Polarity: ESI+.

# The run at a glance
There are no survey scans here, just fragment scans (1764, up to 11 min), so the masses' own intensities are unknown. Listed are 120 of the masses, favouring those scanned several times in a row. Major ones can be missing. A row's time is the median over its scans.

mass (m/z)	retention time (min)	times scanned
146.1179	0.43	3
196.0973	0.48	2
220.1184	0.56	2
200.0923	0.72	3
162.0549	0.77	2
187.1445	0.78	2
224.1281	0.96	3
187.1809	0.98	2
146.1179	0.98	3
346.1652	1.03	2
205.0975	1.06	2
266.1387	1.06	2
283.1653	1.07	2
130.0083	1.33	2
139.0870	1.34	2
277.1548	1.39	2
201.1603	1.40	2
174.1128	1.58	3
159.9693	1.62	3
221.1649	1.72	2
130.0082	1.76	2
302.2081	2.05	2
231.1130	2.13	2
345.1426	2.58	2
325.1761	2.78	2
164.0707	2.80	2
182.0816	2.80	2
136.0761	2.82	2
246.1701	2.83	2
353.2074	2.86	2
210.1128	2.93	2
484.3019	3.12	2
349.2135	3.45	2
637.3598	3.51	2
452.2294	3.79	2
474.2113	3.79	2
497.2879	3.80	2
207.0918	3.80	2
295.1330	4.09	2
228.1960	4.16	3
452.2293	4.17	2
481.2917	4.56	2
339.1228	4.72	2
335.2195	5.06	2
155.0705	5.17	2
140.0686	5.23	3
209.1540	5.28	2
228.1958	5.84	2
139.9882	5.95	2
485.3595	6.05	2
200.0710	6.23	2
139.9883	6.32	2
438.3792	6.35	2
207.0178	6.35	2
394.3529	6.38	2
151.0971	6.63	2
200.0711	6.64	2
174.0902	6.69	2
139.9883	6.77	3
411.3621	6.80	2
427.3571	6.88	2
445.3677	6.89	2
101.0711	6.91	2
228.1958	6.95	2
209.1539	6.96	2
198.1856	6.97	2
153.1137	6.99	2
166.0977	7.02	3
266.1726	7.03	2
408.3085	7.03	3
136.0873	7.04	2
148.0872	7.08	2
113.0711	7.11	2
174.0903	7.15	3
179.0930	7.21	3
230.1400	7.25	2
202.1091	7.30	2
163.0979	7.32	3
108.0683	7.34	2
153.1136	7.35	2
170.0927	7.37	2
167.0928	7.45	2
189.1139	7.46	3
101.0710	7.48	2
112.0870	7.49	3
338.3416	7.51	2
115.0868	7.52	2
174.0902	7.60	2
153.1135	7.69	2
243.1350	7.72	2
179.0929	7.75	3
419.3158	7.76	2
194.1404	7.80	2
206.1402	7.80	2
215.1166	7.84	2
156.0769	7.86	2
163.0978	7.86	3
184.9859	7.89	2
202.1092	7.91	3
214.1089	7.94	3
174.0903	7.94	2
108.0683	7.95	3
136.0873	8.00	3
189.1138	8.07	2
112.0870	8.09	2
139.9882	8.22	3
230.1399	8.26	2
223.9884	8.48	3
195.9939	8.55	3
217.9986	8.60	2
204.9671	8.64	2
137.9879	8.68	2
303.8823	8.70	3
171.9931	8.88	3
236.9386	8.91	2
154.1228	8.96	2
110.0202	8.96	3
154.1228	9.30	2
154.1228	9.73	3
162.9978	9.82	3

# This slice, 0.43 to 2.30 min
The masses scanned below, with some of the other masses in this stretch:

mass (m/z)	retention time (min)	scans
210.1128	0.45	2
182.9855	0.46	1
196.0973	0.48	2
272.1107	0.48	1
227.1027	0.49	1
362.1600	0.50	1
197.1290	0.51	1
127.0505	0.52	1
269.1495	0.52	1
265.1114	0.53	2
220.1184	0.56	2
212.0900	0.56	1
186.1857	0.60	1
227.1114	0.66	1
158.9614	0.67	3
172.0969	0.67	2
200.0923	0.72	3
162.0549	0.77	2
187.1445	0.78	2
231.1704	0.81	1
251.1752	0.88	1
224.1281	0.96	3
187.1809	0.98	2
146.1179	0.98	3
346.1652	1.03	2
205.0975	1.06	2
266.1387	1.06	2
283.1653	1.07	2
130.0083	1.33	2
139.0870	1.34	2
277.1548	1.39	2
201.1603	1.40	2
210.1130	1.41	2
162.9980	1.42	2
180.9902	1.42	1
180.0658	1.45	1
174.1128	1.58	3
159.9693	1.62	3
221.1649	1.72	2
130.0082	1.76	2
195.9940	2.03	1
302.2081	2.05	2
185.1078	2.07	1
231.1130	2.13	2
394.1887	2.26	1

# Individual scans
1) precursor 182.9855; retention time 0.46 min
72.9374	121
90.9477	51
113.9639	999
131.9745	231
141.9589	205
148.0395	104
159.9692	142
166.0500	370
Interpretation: Reads as inorganic or metal-containing ion.

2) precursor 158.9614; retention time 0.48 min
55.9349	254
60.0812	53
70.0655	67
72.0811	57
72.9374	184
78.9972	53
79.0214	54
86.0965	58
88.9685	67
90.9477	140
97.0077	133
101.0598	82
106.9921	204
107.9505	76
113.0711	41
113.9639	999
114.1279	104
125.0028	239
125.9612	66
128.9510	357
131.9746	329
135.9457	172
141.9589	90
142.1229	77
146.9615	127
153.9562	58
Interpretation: Reads as salt cluster ion.

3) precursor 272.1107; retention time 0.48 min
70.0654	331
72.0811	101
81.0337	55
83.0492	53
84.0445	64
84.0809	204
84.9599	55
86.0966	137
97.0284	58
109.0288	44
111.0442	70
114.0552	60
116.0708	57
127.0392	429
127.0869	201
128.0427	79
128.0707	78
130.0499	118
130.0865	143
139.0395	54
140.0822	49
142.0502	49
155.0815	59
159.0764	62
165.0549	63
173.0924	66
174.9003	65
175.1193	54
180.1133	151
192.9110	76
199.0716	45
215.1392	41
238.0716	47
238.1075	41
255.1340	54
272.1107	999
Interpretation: Tentative composition C10H19NNaO6+. This ion alone may not settle the call.
Fragment ions:
272.1107 precursor
165.0549 C9H9O3+
142.0502 C6H8NO3+
139.0395 C7H7O3+
130.0865 C6H12NO2+
130.0499 C5H8NO3+
128.0707 C6H10NO2+
127.0392 C6H7O3+
116.0708 C5H10NO2+
114.0552 C5H8NO2+
111.0442 C6H7O2+
109.0288 C6H5O2+
97.0284 C5H5O2+
86.0966 C5H12N+
84.0809 C5H10N+
84.0445 C4H6NO+
83.0492 C5H7O+
81.0337 C5H5O+
72.0811 C4H10N+
70.0654 C4H8N+

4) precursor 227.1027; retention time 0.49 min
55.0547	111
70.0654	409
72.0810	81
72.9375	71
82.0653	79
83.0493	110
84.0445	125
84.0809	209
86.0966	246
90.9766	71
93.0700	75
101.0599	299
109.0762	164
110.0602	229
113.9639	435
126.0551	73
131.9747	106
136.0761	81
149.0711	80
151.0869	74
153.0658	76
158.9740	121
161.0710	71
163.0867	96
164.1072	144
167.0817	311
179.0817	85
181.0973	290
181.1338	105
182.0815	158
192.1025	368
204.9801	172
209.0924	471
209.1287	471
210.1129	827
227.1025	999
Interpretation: Likely formula C10H14N2O4 ([M+H]+, ion C10H15N2O4+). Likely class: Carboxylic acids and derivatives.
Fragment ions:
227.1025 precursor
209.0924 C10H13N2O3+
182.0815 C9H12NO3+
181.0973 C9H13N2O2+
179.0817 C9H11N2O2+
167.0817 C8H11N2O2+
163.0867 C9H11N2O+
161.0710 C9H9N2O+
153.0658 C7H9N2O2+
151.0869 C8H11N2O+
149.0711 C8H9N2O+
136.0761 C8H10NO+
126.0551 C6H8NO2+
110.0602 C6H8NO+
109.0762 C6H9N2+
101.0599 C5H9O2+
93.0700 C7H9+
86.0966 C5H12N+
84.0809 C5H10N+
84.0445 C4H6NO+
83.0493 C5H7O+
82.0653 C5H8N+
72.0810 C4H10N+
70.0654 C4H8N+
55.0547 C4H7+

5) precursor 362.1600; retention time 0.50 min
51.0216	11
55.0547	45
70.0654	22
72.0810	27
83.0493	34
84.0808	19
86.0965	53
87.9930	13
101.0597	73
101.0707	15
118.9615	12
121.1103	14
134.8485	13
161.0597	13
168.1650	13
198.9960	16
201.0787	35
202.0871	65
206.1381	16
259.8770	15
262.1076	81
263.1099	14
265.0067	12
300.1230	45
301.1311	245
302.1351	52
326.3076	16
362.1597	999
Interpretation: Formula candidates: C19H24NO6+ 0.78. If C19H24NO6+: assigned product ions: 300.1230 C17H18NO4+, 262.1076 C14H16NO4+, 202.0871 C12H12NO2+, 161.0597 C10H9O2+, 101.0597 C5H9O2+, 83.0493 C5H7O+, 55.0547 C4H7+. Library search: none.

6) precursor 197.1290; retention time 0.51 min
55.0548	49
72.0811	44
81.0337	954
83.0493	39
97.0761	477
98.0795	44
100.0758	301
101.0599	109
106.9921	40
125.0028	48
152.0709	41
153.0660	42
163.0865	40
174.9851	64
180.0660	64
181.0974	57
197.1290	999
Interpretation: Tentative composition C10H17N2O2+.
Fragment ions:
197.1290 precursor
181.0974 C9H13N2O2+
163.0865 C9H11N2O+
153.0660 C7H9N2O2+
152.0709 C8H10NO2+
101.0599 C5H9O2+
100.0758 C5H10NO+
97.0761 C5H9N2+
83.0493 C5H7O+
81.0337 C5H5O+
72.0811 C4H10N+
55.0548 C4H7+

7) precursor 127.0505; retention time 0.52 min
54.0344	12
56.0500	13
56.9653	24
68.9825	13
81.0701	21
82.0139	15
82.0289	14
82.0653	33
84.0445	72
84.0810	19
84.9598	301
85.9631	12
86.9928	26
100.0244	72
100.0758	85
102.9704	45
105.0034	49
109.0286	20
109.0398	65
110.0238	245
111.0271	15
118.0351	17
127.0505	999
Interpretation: Likely Thymine, Cc1cnc(O)nc1O (C5H6N2O2, [M+H]+).

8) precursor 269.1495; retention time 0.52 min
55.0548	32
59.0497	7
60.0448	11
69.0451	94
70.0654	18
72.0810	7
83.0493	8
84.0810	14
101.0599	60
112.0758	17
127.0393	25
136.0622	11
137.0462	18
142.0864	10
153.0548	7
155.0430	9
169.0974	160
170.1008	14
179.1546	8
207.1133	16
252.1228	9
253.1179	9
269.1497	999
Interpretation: Likely formula C13H20N2O4 ([M+H]+, ion C13H21N2O4+). This scan alone may not settle the call.
Fragment ions:
269.1497 precursor
253.1179 C12H17N2O4+
252.1228 C13H18NO4+
207.1133 C11H15N2O2+
179.1546 C11H19N2+
169.0974 C8H13N2O2+
153.0548 C8H9O3+
142.0864 C7H12NO2+
127.0393 C6H7O3+
112.0758 C6H10NO+
101.0599 C5H9O2+
84.0810 C5H10N+
83.0493 C5H7O+
72.0810 C4H10N+
70.0654 C4H8N+
69.0451 C3H5N2+
60.0448 C2H6NO+
59.0497 C3H7O+
55.0548 C4H7+

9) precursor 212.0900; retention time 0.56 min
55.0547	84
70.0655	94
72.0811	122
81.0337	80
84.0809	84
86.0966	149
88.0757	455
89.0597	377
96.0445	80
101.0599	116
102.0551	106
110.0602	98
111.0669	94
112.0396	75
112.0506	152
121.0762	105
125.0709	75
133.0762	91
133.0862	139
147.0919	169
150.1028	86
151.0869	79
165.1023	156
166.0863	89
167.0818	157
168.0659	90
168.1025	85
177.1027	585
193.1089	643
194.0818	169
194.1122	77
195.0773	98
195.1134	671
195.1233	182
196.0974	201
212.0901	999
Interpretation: The ion is C8H15NNaO4+. This ion alone may not settle the call.

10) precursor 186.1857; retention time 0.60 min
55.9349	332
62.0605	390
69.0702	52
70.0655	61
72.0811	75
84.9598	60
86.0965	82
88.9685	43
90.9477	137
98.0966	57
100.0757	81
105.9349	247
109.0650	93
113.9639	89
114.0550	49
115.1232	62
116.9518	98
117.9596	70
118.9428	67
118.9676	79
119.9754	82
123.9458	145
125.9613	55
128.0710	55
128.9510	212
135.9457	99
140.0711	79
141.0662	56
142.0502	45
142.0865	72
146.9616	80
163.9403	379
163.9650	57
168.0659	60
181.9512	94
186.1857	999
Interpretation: Tentative composition C11H24NO+. The call may need more than this one scan. Some main peaks are unassigned, so the spectrum may be mixed.

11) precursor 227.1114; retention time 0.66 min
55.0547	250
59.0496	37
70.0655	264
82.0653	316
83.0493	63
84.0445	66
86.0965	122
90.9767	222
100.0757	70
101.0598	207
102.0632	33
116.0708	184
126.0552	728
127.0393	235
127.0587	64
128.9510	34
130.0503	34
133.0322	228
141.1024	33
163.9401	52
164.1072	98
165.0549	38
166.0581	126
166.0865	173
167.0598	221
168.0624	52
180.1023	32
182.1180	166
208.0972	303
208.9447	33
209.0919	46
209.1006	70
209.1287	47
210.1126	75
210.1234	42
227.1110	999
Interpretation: Tentative composition C11H16NO4+. The selected precursor is its M+1 isotope peak.

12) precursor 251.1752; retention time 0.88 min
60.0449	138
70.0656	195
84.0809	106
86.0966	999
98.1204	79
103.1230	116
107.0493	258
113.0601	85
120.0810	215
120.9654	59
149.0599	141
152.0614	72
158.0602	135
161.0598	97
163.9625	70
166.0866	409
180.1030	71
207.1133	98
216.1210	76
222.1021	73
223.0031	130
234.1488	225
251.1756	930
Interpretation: Likely formula C14H22N2O2 ([M+H]+, ion C14H23N2O2+).
Fragment ions:
251.1756 precursor
234.1488 C14H20NO2+
207.1133 C11H15N2O2+
180.1030 C10H14NO2+
166.0866 C9H12NO2+
149.0599 C9H9O2+
120.0810 C8H10N+
113.0601 C6H9O2+
107.0493 C7H7O+
103.1230 C5H15N2+
86.0966 C5H12N+
84.0809 C5H10N+
70.0656 C4H8N+
60.0449 C2H6NO+
Chance of each structure for C14H22N2O2 [M+H]+:
NCCCCCNC(=O)CCc1ccc(O)cc1 (in silico), p=0.17
NCCCCCNC(=O)CCc1ccccc1O (in silico), p=0.03
NCCCCCNC(Cc1ccccc1)C(=O)O (in silico), p=0.03
something else, p=0.77

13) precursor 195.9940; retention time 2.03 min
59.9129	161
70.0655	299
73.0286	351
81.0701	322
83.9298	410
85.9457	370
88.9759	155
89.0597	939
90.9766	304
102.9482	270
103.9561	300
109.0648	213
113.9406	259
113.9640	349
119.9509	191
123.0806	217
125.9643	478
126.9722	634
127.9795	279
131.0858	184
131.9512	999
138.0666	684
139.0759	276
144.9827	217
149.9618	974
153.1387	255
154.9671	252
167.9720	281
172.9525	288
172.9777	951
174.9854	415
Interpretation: Reads as inorganic or metal-containing ion.

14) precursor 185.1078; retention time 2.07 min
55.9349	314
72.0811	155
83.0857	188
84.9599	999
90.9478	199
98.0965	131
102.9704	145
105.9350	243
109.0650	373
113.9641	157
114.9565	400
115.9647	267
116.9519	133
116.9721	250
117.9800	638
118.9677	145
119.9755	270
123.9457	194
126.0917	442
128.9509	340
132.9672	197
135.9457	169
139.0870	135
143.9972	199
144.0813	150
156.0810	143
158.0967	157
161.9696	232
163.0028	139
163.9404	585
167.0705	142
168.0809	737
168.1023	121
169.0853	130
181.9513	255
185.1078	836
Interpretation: The ion is C12H13N2+. This scan alone may not settle the call. Some main peaks are unassigned, so the spectrum may be mixed.

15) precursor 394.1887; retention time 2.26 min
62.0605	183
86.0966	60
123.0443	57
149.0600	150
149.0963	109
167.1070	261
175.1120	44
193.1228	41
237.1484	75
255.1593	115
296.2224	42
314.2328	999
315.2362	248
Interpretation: Mass differences fit SO3 to 314.2328. Low-mass fragments fit 149.0963 C10H13O+, 123.0443 C7H7O2+, 86.0966 C5H12N+, 62.0605 C2H8NO+. Formula: undetermined. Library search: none.

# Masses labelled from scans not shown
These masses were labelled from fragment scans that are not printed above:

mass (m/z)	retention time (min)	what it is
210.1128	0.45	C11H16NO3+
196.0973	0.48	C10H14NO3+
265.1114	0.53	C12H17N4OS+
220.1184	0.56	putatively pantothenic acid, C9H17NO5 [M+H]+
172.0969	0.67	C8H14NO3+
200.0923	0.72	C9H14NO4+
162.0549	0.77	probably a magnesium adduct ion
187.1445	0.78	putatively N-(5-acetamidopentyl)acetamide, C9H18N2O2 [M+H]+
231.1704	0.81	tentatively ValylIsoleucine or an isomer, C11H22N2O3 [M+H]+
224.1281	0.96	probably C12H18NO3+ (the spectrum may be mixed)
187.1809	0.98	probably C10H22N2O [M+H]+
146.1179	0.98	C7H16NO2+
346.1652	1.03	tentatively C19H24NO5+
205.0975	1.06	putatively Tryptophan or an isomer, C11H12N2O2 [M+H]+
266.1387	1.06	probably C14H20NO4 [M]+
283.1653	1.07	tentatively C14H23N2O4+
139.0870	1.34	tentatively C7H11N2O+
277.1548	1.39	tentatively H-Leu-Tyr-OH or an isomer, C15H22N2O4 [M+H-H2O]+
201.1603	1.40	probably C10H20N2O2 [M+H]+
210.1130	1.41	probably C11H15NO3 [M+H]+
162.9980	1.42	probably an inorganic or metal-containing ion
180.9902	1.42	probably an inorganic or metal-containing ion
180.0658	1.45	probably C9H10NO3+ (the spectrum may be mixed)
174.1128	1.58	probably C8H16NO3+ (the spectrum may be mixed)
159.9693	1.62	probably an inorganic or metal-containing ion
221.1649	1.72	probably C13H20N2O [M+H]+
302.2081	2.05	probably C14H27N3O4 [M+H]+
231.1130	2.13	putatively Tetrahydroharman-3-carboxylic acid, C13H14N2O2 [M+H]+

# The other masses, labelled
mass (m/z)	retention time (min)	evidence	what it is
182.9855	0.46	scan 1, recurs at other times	probably an inorganic or metal-containing ion (perhaps background, or a peak's tail)
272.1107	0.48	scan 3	tentatively C10H19NNaO6+
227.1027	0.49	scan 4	probably C10H14N2O4 [M+H]+
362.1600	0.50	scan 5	unknown
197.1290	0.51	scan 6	tentatively C10H17N2O2+
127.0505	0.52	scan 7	likely Thymine, C5H6N2O2 [M+H]+
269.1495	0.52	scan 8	probably C13H20N2O4 [M+H]+
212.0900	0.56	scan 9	probably C8H15NNaO4+
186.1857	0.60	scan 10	tentatively C11H24NO+ (the spectrum may be mixed)
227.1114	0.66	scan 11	perhaps an isotope peak of C11H16NO4+
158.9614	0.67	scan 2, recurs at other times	probably a salt cluster ion (perhaps background, or a peak's tail)
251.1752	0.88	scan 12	probably C14H22N2O2 [M+H]+
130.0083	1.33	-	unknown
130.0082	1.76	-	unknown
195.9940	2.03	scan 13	probably an inorganic or metal-containing ion
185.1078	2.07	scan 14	probably C12H13N2+ (the spectrum may be mixed)
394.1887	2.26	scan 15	unknown